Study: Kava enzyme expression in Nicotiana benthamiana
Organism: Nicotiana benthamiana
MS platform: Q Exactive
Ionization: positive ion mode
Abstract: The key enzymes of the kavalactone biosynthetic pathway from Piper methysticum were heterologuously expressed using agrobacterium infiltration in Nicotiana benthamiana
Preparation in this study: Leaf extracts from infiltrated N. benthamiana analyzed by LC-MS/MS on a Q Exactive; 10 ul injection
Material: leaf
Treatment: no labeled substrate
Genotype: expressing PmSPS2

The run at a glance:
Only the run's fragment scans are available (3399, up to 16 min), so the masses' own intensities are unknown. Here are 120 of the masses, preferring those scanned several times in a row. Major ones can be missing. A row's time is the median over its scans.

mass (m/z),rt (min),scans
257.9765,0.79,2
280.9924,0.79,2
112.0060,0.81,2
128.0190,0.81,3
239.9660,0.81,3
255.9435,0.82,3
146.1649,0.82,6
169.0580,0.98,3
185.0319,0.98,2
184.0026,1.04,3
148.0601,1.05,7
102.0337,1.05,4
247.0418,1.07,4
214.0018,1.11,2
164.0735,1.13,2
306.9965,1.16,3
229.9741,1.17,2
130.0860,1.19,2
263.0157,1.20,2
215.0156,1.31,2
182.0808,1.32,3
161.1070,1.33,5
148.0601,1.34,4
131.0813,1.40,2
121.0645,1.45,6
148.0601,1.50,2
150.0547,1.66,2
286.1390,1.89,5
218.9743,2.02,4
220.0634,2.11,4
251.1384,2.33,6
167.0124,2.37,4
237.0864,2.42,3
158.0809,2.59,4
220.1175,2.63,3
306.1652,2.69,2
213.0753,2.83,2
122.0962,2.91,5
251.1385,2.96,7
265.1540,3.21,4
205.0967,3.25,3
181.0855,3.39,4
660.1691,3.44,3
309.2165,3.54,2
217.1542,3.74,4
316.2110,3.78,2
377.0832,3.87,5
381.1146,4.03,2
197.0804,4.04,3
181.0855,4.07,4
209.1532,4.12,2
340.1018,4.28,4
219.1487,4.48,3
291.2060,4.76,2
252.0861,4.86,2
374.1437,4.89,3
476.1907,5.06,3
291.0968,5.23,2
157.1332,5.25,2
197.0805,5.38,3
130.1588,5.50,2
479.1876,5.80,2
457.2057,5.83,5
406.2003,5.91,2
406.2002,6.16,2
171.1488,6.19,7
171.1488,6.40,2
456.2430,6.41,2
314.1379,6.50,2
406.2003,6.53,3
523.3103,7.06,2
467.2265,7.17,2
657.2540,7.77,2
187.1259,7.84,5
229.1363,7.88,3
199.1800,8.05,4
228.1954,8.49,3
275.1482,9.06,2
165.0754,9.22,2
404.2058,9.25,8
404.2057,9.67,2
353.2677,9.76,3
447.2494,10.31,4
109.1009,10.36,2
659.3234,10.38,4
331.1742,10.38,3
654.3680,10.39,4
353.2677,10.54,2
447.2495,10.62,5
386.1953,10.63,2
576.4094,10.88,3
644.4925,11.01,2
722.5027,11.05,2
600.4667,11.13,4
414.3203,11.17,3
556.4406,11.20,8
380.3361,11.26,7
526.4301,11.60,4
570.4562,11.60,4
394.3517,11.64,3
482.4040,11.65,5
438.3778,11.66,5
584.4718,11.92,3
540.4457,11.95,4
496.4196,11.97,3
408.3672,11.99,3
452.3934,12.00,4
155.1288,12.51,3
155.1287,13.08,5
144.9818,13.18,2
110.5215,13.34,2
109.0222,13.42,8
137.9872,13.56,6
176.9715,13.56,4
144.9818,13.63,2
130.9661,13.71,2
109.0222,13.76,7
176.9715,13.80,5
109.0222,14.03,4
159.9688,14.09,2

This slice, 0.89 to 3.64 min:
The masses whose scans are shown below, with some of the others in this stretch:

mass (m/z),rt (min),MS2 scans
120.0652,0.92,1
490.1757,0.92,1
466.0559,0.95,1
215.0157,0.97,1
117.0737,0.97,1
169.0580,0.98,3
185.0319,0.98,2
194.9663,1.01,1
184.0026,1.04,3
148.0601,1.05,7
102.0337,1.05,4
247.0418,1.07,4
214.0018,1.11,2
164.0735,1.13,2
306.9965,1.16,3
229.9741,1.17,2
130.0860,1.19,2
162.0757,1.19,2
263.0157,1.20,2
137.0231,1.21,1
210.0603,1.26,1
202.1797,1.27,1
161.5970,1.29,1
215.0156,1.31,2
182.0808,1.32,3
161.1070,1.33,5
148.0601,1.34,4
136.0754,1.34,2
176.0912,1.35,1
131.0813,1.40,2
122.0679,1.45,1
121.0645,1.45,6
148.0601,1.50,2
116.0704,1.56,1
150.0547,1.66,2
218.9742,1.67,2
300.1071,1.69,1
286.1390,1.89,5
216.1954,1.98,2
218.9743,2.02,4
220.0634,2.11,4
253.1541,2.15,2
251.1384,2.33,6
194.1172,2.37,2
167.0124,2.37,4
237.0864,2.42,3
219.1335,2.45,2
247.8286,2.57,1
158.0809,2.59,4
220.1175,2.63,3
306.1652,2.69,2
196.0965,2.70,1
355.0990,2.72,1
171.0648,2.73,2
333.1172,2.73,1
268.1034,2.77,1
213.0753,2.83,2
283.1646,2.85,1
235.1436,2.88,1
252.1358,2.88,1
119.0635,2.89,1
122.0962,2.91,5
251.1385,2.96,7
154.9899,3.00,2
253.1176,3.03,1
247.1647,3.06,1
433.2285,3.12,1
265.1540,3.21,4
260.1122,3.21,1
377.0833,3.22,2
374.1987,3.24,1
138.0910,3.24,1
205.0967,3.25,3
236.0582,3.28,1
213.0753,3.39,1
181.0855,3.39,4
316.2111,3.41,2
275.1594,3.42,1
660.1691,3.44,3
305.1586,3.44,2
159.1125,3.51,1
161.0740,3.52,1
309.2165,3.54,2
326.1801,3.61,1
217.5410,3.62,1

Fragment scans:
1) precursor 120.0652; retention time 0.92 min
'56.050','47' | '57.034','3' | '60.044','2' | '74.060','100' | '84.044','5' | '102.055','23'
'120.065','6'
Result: C4H10NO3+; most likely C4H9NO3 as [M+H]+. No structure assigned. (p = 1.00). Likely class: Carboxylic acids and derivatives.
Peak formulas, by exact mass: 56.050 = C3H6N+ (loss of CH2O2 + H2O) | 74.060 = C3H8NO+ (loss of CH2O2) | 84.044 = C4H6NO+ (loss of 2 H2O) | 102.055 = C4H8NO2+ (loss of H2O) | 120.065 = precursor
Structure candidates for C4H9NO3 [M+H]+, most likely first: threonine, CC(O)C(N)C(=O)O (16%) | none of these (84%)

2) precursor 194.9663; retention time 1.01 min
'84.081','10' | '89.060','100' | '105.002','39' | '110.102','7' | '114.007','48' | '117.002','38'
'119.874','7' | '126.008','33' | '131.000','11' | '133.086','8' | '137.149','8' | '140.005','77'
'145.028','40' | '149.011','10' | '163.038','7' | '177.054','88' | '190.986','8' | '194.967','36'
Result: Formula: undetermined. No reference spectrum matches.

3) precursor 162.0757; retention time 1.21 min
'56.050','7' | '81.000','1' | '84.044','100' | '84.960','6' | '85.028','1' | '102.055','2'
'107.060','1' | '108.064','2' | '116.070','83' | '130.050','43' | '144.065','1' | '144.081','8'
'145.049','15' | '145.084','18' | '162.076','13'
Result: [M+H]+, C6H11NO4, COC(=O)CCC(N)C(=O)O, Glutamic acid gamma methyl ester [level 2].
Peak formulas, by exact mass: 56.050 = C3H6N+ | 84.044 = C4H6NO+ (loss of C2H6O3) | 85.028 = C4H5O2+ (loss of C2H7NO2) | 102.055 = C4H8NO2+ (piece *CCC(N)C(=O)O) | 116.070 = C5H10NO2+ (loss of CH2O2) | 130.050 = C5H8NO3+ (loss of CH4O) | 144.065 = C6H10NO3+ (loss of H2O) | 145.049 = C6H9O4+ (loss of NH3) | 162.076 = precursor

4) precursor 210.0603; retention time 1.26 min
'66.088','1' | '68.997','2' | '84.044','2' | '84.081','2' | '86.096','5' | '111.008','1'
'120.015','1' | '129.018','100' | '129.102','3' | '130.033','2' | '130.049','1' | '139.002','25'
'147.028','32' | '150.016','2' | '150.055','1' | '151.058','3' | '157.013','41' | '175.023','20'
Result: Composition C6H12NO7+; not identified further. (p = 1.00).
Peak formulas, by exact mass: 129.018 = C5H5O4+ | 147.028 = C5H7O5+ (loss of CH5NO2) | 157.013 = C6H5O5+ (loss of 2 H2O + NH3) | 175.023 = C6H7O6+ (loss of H2O + NH3)

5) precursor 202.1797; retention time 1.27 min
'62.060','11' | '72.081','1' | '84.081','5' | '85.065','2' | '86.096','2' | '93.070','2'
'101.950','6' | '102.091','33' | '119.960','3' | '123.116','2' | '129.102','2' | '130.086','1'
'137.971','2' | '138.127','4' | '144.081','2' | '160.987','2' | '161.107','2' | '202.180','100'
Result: [M+H]+ of C11H23NO2. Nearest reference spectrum 4-Hydroxy-1-(2-hydroxyethyl)-2,2,6,6-tetramethylpiperidine, CC1(C)CC(O)CC(C)(C)N1CCO; the fit is partial, so an isomer is as likely.
Peak formulas, by exact mass: 62.060 = C2H8NO+ | 84.081 = C5H10N+ | 85.065 = C5H9O+ | 102.091 = C5H12NO+ | 123.116 = C9H15+ | 202.180 = precursor

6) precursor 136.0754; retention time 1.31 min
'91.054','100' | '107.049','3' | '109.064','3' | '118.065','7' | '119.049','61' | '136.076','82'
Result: Composition C8H10NO+; not identified further. Possibly formed in the source. (p = 1.00).
Peak formulas, by exact mass: 91.054 = C7H7+ (loss of CH3NO) | 118.065 = C8H8N+ (loss of H2O) | 119.049 = C8H7O+ (loss of NH3) | 136.076 = precursor

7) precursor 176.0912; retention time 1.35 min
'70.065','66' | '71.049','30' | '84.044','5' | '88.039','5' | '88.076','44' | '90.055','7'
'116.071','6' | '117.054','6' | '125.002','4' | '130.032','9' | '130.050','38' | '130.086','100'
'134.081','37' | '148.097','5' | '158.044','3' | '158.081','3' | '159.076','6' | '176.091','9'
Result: C7H14NO4+; most likely C7H13NO4 as [M+H]+. No structure assigned. (p = 0.98).
Peak formulas, by exact mass: 70.065 = C4H8N+ | 71.049 = C4H7O+ | 84.044 = C4H6NO+ (loss of C3H8O3) | 88.039 = C3H6NO2+ (loss of C4H8O2) | 88.076 = C4H10NO+ (loss of C3H4O3) | 90.055 = C3H8NO2+ (loss of C4H6O2) | 116.071 = C5H10NO2+ (loss of C2H4O2) | 117.054 = C5H9O3+ (loss of C2H5NO) | 130.050 = C5H8NO3+ (loss of C2H6O) | 130.086 = C6H12NO2+ (loss of CH2O2) | 134.081 = C5H12NO3+ (loss of C2H2O) | 148.097 = C6H14NO3+ (loss of CO) | 176.091 = precursor
Structure candidates for C7H13NO4 [M+H]+, most likely first: 5-acetamido-2-hydroxypentanoic acid, CC(=O)NCCCC(O)C(=O)O (11%) | 2-acetamido-5-hydroxypentanoic acid, CC(=O)NC(CCCO)C(=O)O (in silico) (7%) | none of these (82%)

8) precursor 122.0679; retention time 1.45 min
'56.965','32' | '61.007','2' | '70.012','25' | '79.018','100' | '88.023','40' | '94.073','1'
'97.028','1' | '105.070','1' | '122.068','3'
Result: Composition C8H9O+; not identified further. What was isolated is the M+1 isotope of that ion. (p = 0.93)

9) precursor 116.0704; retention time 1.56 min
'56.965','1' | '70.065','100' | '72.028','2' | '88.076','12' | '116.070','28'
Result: Best structure, with high confidence: Proline, O=C(O)C1CCCN1 (C5H9NO2, [M+H]+). (p = 0.92). Likely class: Carboxylic acids and derivatives.
Peak formulas, by exact mass: 70.065 = C4H8N+ pyrrolinium (proline/pyrrolidine immonium) | 88.076 = C4H10NO+ (loss of CO) | 116.070 = precursor
Structure candidates for C5H9NO2 [M+H]+, most likely first: Proline, O=C(O)C1CCCN1 (92%) | none of these (8%)

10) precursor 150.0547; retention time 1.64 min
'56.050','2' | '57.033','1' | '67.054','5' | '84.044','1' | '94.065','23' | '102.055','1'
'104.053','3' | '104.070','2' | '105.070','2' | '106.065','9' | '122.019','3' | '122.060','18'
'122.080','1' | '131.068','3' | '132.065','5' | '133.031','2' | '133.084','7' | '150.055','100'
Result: Composition C8H8NO2+; not identified further. (p = 1.00).
Peak formulas, by exact mass: 67.054 = C5H7+ (loss of C3HNO2) | 94.065 = C6H8N+ (loss of C2O2) | 106.065 = C7H8N+ (loss of CO2) | 122.060 = C7H8NO+ (loss of CO) | 150.055 = precursor
Structure candidates for C8H9NO3 [M+H-H2O]+, most likely first: Pyridoxal, Cc1ncc(CO)c(C=O)c1O (47%) | none of these (53%)

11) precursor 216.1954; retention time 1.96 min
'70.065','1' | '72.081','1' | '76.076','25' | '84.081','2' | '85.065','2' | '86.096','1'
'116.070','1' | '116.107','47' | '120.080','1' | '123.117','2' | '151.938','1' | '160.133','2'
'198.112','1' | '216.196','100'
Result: Composition C12H26NO2+; not identified further. (p = 1.00).
Peak formulas, by exact mass: 76.076 = C3H10NO+ | 85.065 = C5H9O+ | 116.107 = C6H14NO+ | 123.117 = C9H15+ | 160.133 = C8H18NO2+ (loss of C4H8) | 216.196 = precursor

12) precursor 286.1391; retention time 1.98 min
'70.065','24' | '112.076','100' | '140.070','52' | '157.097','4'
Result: C12H20N3O5+; most likely C12H19N3O5 as [M+H]+. No structure assigned. (p = 1.00). Likely class: Carboxylic acids and derivatives.
Peak formulas, by exact mass: 70.065 = C4H8N+ | 112.076 = C6H10NO+ | 140.070 = C7H10NO2+ | 157.097 = C7H13N2O2+
Structure candidates for C12H19N3O5 [M+H]+, most likely first: CC(=O)N1CCCC1C(=O)NC(CCC(N)=O)C(=O)O (in silico) (15%) | none of these (85%)

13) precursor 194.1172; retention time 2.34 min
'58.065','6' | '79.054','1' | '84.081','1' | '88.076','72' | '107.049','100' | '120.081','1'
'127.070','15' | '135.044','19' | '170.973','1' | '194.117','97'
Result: C11H16NO2+; most likely C11H15NO2 as [M+H]+. No structure assigned. (p = 0.93).
Peak formulas, by exact mass: 58.065 = C3H8N+ | 88.076 = C4H10NO+ | 107.049 = C7H7O+ (loss of C4H9NO) | 135.044 = C8H7O2+ (loss of C3H9N) | 194.117 = precursor
Structure candidates for C11H15NO2 [M+H]+, most likely first: 2-(morpholin-4-ylmethyl)phenol, Oc1ccccc1CN1CCOCC1 (14%) | none of these (86%)

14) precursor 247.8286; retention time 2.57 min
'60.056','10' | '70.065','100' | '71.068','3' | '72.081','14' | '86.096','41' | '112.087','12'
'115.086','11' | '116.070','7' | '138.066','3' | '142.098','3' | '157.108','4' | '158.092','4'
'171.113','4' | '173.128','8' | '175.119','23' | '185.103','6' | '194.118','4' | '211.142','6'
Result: Formula: undetermined. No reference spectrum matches.

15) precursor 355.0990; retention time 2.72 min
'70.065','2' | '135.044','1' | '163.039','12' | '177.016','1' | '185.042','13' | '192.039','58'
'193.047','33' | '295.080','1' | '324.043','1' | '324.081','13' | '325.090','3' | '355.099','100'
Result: Tentatively Leonuriside A, COc1cc(O)cc(OC)c1OC1OC(CO)C(O)C(O)C1O or a related isomer (C14H20O9, [M+Na]+). (p = 0.52).
Peak formulas, by exact mass: 163.039 = C9H7O3+ | 185.042 = C6H10NaO5+ | 192.039 = C8H9NaO4+• | 193.047 = C8H10NaO4+ | 324.081 = C13H17NaO8+• | 325.090 = C13H18NaO8+ (loss of CH2O) | 355.099 = precursor
Structure candidates for C14H20O9 [M+Na]+, most likely first: Leonuriside A, COc1cc(O)cc(OC)c1OC1OC(CO)C(O)C(O)C1O (32%) | Koaburaside, COc1cc(OC2OC(CO)C(O)C(O)C2O)cc(OC)c1O (16%) | none of these (52%)

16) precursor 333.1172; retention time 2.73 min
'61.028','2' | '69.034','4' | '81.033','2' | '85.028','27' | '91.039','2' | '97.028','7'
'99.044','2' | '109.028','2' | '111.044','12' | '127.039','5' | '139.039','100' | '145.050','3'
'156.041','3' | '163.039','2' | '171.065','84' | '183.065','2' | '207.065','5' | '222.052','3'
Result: Comes out with scan 15, and together they fit one molecule, C14H20O9, as [M+Na]+ there and [M+H]+ here. The ion is then C14H21O9+.
Peak formulas, by exact mass: 85.028 = C4H5O2+ | 97.028 = C5H5O2+ | 111.044 = C6H7O2+ | 127.039 = C6H7O3+ | 139.039 = C7H7O3+ | 171.065 = C8H11O4+ | 207.065 = C11H11O4+
Structure candidates for C14H20O9 [M+H]+, most likely first: Koaburaside, COc1cc(OC2OC(CO)C(O)C(O)C2O)cc(OC)c1O (7%) | Leonuriside A, COc1cc(O)cc(OC)c1OC1OC(CO)C(O)C(O)C1O (3%) | none of these (90%)

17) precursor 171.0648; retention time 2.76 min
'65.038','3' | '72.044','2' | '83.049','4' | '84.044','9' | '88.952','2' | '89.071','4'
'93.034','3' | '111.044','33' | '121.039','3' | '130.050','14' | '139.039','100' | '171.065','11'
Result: C8H11O4+; most likely C8H10O4 as [M+H]+. No structure assigned. (p = 0.99).
Peak formulas, by exact mass: 111.044 = C6H7O2+ (loss of C2H4O2) | 139.039 = C7H7O3+ (loss of CH4O) | 171.065 = precursor

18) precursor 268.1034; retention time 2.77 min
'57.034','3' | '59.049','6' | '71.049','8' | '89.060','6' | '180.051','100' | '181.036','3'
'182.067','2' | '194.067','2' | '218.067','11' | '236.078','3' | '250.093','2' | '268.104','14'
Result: C10H14N5O4+; most likely C10H13N5O4 as [M+H]+. No structure assigned. (p = 0.94).
Peak formulas, by exact mass: 59.049 = C3H7O+ | 71.049 = C4H7O+ | 89.060 = C4H9O2+ | 180.051 = C6H6N5O2+ (loss of C4H8O2) | 218.067 = C9H8N5O2+ | 268.104 = precursor

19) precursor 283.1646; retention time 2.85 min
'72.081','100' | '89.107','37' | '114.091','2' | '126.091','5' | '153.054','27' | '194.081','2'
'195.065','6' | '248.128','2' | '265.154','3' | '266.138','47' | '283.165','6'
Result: C14H23N2O4+; most likely C14H22N2O4 as [M+H]+. No structure assigned. (p = 1.00). Likely class: Phenols.
Peak formulas, by exact mass: 72.081 = C4H10N+ | 89.107 = C4H13N2+ | 126.091 = C7H12NO+ | 153.054 = C8H9O3+ | 195.065 = C10H11O4+ (loss of C4H12N2) | 266.138 = C14H20NO4+ (loss of NH3) | 283.165 = precursor

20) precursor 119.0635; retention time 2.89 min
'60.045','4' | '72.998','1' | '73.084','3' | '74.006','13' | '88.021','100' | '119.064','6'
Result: [M+H]+ of C4H10N2S; best candidate, uncertain: 1,1,3-Trimethyl-2-thiourea, CNC(=S)N(C)C. (p = 0.60).
Peak formulas, by exact mass: 74.006 = C2H4NS+ (loss of C2H7N) | 88.021 = C3H6NS+ (loss of CH5N) | 119.064 = precursor
Structure candidates for C4H10N2S [M+H]+, most likely first: 1,1,3-Trimethyl-2-thiourea, CNC(=S)N(C)C (60%) | none of these (40%)

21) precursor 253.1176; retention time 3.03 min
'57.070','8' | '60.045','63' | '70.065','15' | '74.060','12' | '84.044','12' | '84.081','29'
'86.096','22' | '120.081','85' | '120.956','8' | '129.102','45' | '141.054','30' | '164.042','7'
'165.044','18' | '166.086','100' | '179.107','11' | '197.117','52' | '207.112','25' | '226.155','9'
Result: Level 3: C12H16N2O4 | [M+H]+ | Ser-phe or isomer | C(=O)(NC(Cc1ccccc1)C(=O)O)C(N)CO.
Peak formulas, by exact mass: 57.070 = C4H9+ | 60.045 = C2H6NO+ | 70.065 = C4H8N+ | 74.060 = C3H8NO+ | 84.044 = C4H6NO+ | 84.081 = C5H10N+ | 86.096 = C5H12N+ | 120.081 = C8H10N+ | 129.102 = C6H13N2O+ | 166.086 = C9H12NO2+ (loss of C3H5NO2) | 207.112 = C11H15N2O2+ (loss of CH2O2)

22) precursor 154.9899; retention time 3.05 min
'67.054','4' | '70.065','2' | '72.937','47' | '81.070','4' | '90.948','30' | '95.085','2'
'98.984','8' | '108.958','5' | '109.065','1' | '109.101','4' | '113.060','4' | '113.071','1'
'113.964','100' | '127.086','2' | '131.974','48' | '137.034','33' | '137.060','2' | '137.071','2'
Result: Likely inorganic or metal-containing ion. (p = 0.80)

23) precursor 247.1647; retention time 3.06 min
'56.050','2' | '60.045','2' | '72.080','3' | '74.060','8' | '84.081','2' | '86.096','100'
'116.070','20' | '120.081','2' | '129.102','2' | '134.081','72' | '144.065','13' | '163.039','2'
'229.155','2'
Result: Composition C11H23N2O4+; not identified further. (p = 1.00). Likely class: Carboxylic acids and derivatives.
Peak formulas, by exact mass: 74.060 = C3H8NO+ | 86.096 = C5H12N+ | 116.070 = C5H10NO2+ | 134.081 = C5H12NO3+ | 144.065 = C6H10NO3+

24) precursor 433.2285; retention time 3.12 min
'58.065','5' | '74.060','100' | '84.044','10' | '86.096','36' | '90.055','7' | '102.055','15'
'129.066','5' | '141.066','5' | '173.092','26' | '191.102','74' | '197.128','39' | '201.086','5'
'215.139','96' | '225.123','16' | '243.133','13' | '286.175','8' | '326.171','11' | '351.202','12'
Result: C18H33N4O8+; most likely C18H32N4O8 as [M+H]+. No structure assigned. (p = 0.99).
Peak formulas, by exact mass: 58.065 = C3H8N+ | 74.060 = C3H8NO+ | 84.044 = C4H6NO+ | 86.096 = C5H12N+ | 90.055 = C3H8NO2+ | 102.055 = C4H8NO2+ | 129.066 = C5H9N2O2+ | 141.066 = C6H9N2O2+ | 173.092 = C7H13N2O3+ | 191.102 = C7H15N2O4+ | 197.128 = C10H17N2O2+ | 201.086 = C8H13N2O4+ | 215.139 = C10H19N2O3+ | 225.123 = C11H17N2O3+ | 243.133 = C11H19N2O4+ | 286.175 = C13H24N3O4+ | 326.171 = C15H24N3O5+ | 351.202 = C17H27N4O4+

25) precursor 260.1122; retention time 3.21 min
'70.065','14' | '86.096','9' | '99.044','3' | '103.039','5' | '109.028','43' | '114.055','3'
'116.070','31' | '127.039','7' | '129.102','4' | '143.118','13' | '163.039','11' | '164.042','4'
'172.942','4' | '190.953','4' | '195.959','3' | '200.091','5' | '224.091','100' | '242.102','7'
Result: C11H18NO6+; most likely C11H17NO6 as [M+H]+. No structure assigned. (p = 0.91). Likely class: Carboxylic acids and derivatives.
Peak formulas, by exact mass: 70.065 = C4H8N+ | 86.096 = C5H12N+ | 103.039 = C4H7O3+ | 109.028 = C6H5O2+ | 116.070 = C5H10NO2+ | 127.039 = C6H7O3+ | 163.039 = C9H7O3+ | 200.091 = C9H14NO4+ (loss of C2H4O2) | 224.091 = C11H14NO4+ (loss of 2 H2O) | 242.102 = C11H16NO5+ (loss of H2O)
Structure candidates for C11H17NO6 [M+H]+, most likely first: CC(O)(CC(=O)O)CC(=O)N1CCCC1C(=O)O (in silico) (19%) | none of these (81%)

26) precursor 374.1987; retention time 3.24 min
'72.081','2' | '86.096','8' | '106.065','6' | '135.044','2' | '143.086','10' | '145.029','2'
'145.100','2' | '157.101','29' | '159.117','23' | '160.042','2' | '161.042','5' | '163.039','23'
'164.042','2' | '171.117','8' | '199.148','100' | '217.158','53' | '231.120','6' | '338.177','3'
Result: Composition C18H32NO5S+; not identified further. (p = 0.94). Likely class: Carboxylic acids and derivatives.
Peak formulas, by exact mass: 86.096 = C5H12N+ | 106.065 = C7H8N+ | 143.086 = C11H11+ | 157.101 = C12H13+ | 159.117 = C12H15+ | 161.042 = C10H9S+ | 163.039 = C9H7O3+ | 171.117 = C13H15+ | 199.148 = C15H19+ | 217.158 = C15H21O+ | 231.120 = C15H19S+

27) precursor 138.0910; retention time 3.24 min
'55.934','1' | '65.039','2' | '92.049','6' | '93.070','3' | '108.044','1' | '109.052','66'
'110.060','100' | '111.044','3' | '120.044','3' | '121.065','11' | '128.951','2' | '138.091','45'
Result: Precursor ion composition C8H12NO+; no structure assigned.
Peak formulas, by exact mass: 92.049 = C6H6N+ (loss of C2H6O) | 109.052 = C6H7NO+• | 110.060 = C6H8NO+ (loss of C2H4) | 121.065 = C8H9O+ (loss of NH3) | 138.091 = precursor

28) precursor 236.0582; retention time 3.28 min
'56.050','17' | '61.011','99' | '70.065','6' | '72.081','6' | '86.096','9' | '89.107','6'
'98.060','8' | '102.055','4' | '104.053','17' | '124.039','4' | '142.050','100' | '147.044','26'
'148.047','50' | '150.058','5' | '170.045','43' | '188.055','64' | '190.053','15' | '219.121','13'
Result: C8H14NO5S+; most likely C8H13NO5S as [M+H]+. No structure assigned. (p = 1.00). Likely class: Carboxylic acids and derivatives.
Peak formulas, by exact mass: 56.050 = C3H6N+ | 61.011 = C2H5S+ | 70.065 = C4H8N+ | 72.081 = C4H10N+ | 86.096 = C5H12N+ | 98.060 = C5H8NO+ | 102.055 = C4H8NO2+ | 104.053 = C4H10NS+ | 124.039 = C6H6NO2+ | 142.050 = C6H8NO3+ (loss of C2H6O2S) | 150.058 = C5H12NO2S+ (loss of C3H2O3) | 170.045 = C7H8NO4+ | 188.055 = C7H10NO5+ (loss of CH4S) | 190.053 = C7H12NO3S+ (loss of CH2O2)
Structure candidates for C8H13NO5S [M+H]+, most likely first: 2-[(2-carboxyacetyl)amino]-4-methylsulfanylbutanoic acid, CSCCC(NC(=O)CC(=O)O)C(=O)O (in silico) (15%) | CSCCC(NC(=O)C(=O)CO)C(=O)O (in silico) (3%) | none of these (82%)

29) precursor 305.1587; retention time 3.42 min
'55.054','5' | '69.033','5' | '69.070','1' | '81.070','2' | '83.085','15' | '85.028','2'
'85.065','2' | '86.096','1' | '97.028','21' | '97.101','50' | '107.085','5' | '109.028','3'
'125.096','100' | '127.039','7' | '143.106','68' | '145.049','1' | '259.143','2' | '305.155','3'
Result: Composition C14H25O7+; not identified further. (p = 0.99).
Peak formulas, by exact mass: 55.054 = C4H7+ | 69.033 = C4H5O+ | 83.085 = C6H11+ | 97.028 = C5H5O2+ | 97.101 = C7H13+ | 107.085 = C8H11+ | 125.096 = C8H13O+ | 127.039 = C6H7O3+ | 143.106 = C8H15O2+ | 305.155 = precursor

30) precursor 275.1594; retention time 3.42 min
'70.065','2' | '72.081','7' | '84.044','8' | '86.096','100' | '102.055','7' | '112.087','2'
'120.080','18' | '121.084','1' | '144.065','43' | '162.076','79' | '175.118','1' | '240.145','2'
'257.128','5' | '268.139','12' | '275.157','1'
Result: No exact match. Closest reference: Leu-Glu, CC(C)CC(N)C(=O)NC(CCC(=O)O)C(=O)O ([M+H]+ 261.1445), shifted by +14.0157 (+CH2). Formula C12H22N2O5, [M+H]+. The link is tentative.
Peak formulas, by exact mass: 70.065 = C4H8N+ | 72.081 = C4H10N+ | 84.044 = C4H6NO+ | 86.096 = C5H12N+ | 102.055 = C4H8NO2+ | 144.065 = C6H10NO3+ | 162.076 = C6H12NO4+ | 275.157 = precursor

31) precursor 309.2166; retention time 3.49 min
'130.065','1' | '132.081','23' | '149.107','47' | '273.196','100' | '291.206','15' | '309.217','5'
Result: C17H29N2O3+; most likely C17H28N2O3 as [M+H]+. No structure assigned. (p = 0.97).
Peak formulas, by exact mass: 132.081 = C9H10N+ | 149.107 = C9H13N2+ | 273.196 = C17H25N2O+ (loss of 2 H2O) | 291.206 = C17H27N2O2+ (loss of H2O) | 309.217 = precursor

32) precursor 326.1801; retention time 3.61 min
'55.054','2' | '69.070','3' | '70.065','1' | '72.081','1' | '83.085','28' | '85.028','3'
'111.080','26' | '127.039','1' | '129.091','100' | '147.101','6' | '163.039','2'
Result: C13H28NO8+; most likely C13H24O8 as [M+NH4]+. No structure assigned. (p = 0.98). Likely class: Fatty Acyls.
Peak formulas, by exact mass: 83.085 = C6H11+ | 111.080 = C7H11O+ | 129.091 = C7H13O2+ | 147.101 = C7H15O3+

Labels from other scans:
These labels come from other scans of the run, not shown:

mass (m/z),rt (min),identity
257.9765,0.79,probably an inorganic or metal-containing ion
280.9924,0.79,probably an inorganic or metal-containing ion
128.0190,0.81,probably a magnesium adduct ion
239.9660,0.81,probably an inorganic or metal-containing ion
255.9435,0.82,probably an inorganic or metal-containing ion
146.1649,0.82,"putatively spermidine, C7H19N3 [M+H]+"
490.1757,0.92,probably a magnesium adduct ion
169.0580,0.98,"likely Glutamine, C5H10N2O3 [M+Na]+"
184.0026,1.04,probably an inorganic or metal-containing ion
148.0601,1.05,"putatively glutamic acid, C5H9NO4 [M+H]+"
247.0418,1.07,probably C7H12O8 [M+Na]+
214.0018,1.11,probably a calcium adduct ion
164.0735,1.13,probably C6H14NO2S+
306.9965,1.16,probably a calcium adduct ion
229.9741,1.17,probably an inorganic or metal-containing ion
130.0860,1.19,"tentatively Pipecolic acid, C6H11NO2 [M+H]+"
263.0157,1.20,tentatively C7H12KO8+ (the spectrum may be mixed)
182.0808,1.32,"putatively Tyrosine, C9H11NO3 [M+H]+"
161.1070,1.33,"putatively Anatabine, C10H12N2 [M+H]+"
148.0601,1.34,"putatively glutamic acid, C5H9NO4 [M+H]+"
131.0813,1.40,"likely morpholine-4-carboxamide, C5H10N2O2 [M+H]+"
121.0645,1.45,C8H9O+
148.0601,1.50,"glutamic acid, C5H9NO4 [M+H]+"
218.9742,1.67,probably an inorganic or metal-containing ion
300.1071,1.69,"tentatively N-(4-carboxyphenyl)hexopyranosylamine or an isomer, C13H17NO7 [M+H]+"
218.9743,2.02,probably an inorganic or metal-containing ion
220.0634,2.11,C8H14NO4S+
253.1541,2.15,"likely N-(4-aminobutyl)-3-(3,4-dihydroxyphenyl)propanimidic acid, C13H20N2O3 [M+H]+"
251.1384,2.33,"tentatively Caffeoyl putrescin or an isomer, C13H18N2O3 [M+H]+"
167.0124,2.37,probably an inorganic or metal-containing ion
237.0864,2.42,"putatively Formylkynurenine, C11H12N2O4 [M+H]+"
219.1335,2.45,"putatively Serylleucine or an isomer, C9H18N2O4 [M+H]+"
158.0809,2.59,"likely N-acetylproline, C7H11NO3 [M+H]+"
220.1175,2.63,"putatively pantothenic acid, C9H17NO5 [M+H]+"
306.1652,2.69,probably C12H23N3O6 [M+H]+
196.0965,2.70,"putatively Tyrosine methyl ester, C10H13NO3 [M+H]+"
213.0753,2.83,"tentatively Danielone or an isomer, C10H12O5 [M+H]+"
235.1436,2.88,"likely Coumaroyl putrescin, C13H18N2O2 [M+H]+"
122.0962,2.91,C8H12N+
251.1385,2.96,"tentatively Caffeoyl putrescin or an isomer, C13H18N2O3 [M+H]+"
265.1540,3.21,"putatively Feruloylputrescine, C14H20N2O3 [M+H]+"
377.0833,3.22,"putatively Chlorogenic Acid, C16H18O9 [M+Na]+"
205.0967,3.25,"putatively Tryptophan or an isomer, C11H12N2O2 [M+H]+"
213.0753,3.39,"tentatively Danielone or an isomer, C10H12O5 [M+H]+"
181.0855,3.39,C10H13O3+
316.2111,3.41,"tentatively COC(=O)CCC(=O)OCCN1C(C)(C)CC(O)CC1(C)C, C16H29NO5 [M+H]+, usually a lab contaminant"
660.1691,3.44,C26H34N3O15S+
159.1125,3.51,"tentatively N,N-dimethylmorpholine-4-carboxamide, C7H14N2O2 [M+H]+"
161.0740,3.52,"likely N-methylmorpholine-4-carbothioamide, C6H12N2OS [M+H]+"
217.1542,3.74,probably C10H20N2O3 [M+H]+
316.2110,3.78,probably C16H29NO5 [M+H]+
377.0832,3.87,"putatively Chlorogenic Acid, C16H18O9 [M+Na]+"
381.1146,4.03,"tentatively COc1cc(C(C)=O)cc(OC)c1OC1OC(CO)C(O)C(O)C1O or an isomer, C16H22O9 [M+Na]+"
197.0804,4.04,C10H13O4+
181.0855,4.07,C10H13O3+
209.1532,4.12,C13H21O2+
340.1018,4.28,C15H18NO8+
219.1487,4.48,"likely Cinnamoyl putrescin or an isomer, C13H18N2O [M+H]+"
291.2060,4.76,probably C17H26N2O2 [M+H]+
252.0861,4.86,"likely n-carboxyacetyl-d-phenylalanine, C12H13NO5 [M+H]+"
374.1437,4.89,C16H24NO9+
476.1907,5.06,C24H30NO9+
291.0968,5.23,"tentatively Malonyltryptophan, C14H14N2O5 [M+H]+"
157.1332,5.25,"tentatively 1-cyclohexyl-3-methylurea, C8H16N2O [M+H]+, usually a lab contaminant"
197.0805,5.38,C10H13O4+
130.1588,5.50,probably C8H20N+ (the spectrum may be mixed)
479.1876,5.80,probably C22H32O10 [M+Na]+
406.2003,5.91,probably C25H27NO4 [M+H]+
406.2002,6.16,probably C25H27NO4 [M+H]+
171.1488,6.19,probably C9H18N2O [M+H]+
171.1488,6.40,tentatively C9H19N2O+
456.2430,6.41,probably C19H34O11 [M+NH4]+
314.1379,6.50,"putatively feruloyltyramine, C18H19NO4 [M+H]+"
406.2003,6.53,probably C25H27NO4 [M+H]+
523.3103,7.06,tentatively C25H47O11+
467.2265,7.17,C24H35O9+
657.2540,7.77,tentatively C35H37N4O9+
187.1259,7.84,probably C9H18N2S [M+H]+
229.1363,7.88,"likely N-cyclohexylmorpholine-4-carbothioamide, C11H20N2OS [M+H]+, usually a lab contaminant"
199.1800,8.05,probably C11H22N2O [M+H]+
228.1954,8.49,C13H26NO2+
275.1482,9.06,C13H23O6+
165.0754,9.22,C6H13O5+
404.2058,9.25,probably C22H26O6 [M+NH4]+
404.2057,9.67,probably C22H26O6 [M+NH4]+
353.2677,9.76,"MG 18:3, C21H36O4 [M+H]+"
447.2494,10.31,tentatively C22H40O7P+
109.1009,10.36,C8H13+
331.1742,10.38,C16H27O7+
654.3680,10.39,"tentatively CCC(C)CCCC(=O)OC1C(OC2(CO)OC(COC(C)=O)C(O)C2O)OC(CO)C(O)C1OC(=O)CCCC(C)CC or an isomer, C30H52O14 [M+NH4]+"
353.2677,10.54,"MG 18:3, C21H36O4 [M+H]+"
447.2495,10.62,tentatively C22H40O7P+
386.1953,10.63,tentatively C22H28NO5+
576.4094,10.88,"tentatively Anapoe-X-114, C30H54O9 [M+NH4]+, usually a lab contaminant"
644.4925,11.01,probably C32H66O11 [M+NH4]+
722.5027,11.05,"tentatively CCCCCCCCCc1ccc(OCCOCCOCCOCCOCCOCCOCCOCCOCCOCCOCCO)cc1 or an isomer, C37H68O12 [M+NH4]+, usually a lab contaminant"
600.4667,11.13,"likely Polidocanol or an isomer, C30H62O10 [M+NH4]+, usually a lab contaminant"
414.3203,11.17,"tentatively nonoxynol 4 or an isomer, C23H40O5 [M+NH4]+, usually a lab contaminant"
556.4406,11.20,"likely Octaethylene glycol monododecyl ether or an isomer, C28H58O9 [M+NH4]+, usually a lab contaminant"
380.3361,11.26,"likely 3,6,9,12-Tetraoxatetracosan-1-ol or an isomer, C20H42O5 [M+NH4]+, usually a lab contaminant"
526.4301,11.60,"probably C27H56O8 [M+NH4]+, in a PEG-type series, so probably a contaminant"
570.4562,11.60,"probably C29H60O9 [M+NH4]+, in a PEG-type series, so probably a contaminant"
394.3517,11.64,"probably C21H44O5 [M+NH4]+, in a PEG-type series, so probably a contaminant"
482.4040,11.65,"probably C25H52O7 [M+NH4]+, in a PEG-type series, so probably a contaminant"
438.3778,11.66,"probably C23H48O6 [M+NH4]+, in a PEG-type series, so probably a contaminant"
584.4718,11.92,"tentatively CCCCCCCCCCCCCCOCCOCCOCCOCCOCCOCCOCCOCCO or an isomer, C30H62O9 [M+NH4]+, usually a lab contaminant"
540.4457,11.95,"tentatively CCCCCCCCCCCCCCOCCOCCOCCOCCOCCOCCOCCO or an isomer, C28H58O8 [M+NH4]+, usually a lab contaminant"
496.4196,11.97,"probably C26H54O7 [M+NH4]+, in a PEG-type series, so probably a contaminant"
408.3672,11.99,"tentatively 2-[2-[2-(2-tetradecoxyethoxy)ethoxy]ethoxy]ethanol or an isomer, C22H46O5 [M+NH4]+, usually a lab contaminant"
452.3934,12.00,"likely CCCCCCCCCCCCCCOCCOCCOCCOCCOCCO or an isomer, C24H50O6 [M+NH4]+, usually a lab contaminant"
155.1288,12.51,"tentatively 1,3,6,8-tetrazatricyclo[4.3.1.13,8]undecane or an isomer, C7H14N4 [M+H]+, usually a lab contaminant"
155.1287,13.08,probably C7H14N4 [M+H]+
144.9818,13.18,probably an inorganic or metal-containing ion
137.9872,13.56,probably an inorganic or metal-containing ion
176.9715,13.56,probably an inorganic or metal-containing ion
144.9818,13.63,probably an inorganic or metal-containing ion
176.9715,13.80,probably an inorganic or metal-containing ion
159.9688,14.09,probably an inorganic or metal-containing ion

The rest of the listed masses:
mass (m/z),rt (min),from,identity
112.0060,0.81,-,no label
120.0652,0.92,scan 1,probably C4H9NO3 [M+H]+
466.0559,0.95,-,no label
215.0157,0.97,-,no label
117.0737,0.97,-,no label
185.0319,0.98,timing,probably [M+K]+ of the molecule that gives 169.0580 (likely Glutamine)
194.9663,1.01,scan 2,no label
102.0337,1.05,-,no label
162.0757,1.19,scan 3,"putatively Glutamic acid gamma methyl ester, C6H11NO4 [M+H]+"
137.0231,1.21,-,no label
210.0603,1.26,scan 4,C6H12NO7+
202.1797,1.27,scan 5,"tentatively 4-Hydroxy-1-(2-hydroxyethyl)-2,2,6,6-tetramethylpiperidine or an isomer, C11H23NO2 [M+H]+, usually a lab contaminant"
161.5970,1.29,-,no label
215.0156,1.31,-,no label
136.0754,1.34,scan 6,C8H10NO+
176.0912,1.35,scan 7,probably C7H13NO4 [M+H]+
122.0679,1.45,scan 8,perhaps an isotope peak of C8H9O+
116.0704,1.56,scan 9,"Proline, C5H9NO2 [M+H]+"
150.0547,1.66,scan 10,C8H8NO2+
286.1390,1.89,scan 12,probably C12H19N3O5 [M+H]+
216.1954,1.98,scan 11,C12H26NO2+
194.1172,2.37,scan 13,probably C11H15NO2 [M+H]+
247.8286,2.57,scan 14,no label
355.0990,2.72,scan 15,"tentatively Leonuriside A or an isomer, C14H20O9 [M+Na]+"
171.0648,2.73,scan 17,probably C8H10O4 [M+H]+
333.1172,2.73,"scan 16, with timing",probably [M+H]+ of the molecule that gives 355.0990 (tentatively Leonuriside A or an isomer)
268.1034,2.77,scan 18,probably C10H13N5O4 [M+H]+
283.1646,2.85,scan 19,probably C14H22N2O4 [M+H]+
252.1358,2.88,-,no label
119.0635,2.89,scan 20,"tentatively 1,1,3-Trimethyl-2-thiourea, C4H10N2S [M+H]+"
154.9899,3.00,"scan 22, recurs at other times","probably an inorganic or metal-containing ion (perhaps background, or a peak's tail)"
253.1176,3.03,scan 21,"tentatively Ser-phe or an isomer, C12H16N2O4 [M+H]+"
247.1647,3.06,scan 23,C11H23N2O4+
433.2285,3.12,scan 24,probably C18H32N4O8 [M+H]+
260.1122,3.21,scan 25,probably C11H17NO6 [M+H]+
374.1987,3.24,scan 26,C18H32NO5S+
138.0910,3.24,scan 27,C8H12NO+
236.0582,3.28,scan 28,probably C8H13NO5S [M+H]+
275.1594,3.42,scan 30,probably C12H22N2O5 [M+H]+
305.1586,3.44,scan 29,C14H25O7+
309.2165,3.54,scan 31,probably C17H28N2O3 [M+H]+
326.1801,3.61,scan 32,probably C13H24O8 [M+NH4]+
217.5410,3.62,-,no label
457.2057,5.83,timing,probably [M+H]+ of the molecule that gives 479.1876 (C22H32O10)
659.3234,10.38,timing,probably [M+Na]+ of the molecule that gives 654.3680 (C30H52O14)
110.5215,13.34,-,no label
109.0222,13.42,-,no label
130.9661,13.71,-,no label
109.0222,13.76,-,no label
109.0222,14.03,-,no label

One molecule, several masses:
- At 0.98 min, 2 masses probably come from one molecule, likely Glutamine (C5H10N2O3): 169.0580 [M+Na]+ and 185.0319 [M+K]+.
- At 2.72 min, 2 masses probably come from one molecule, tentatively Leonuriside A or an isomer (C14H20O9): 355.0990 [M+Na]+ and 333.1172 [M+H]+.
- At 5.80 min, 2 masses probably come from one molecule, C22H32O10: 479.1876 [M+Na]+ and 457.2057 [M+H]+.
- At 10.39 min, 2 masses probably come from one molecule, tentatively CCC(C)CCCC(=O)OC1C(OC2(CO)OC(COC(C)=O)C(O)C2O)OC(CO)C(O)C1OC(=O)CCCC(C)CC or an isomer (C30H52O14): 654.3680 [M+NH4]+ and 659.3234 [M+Na]+.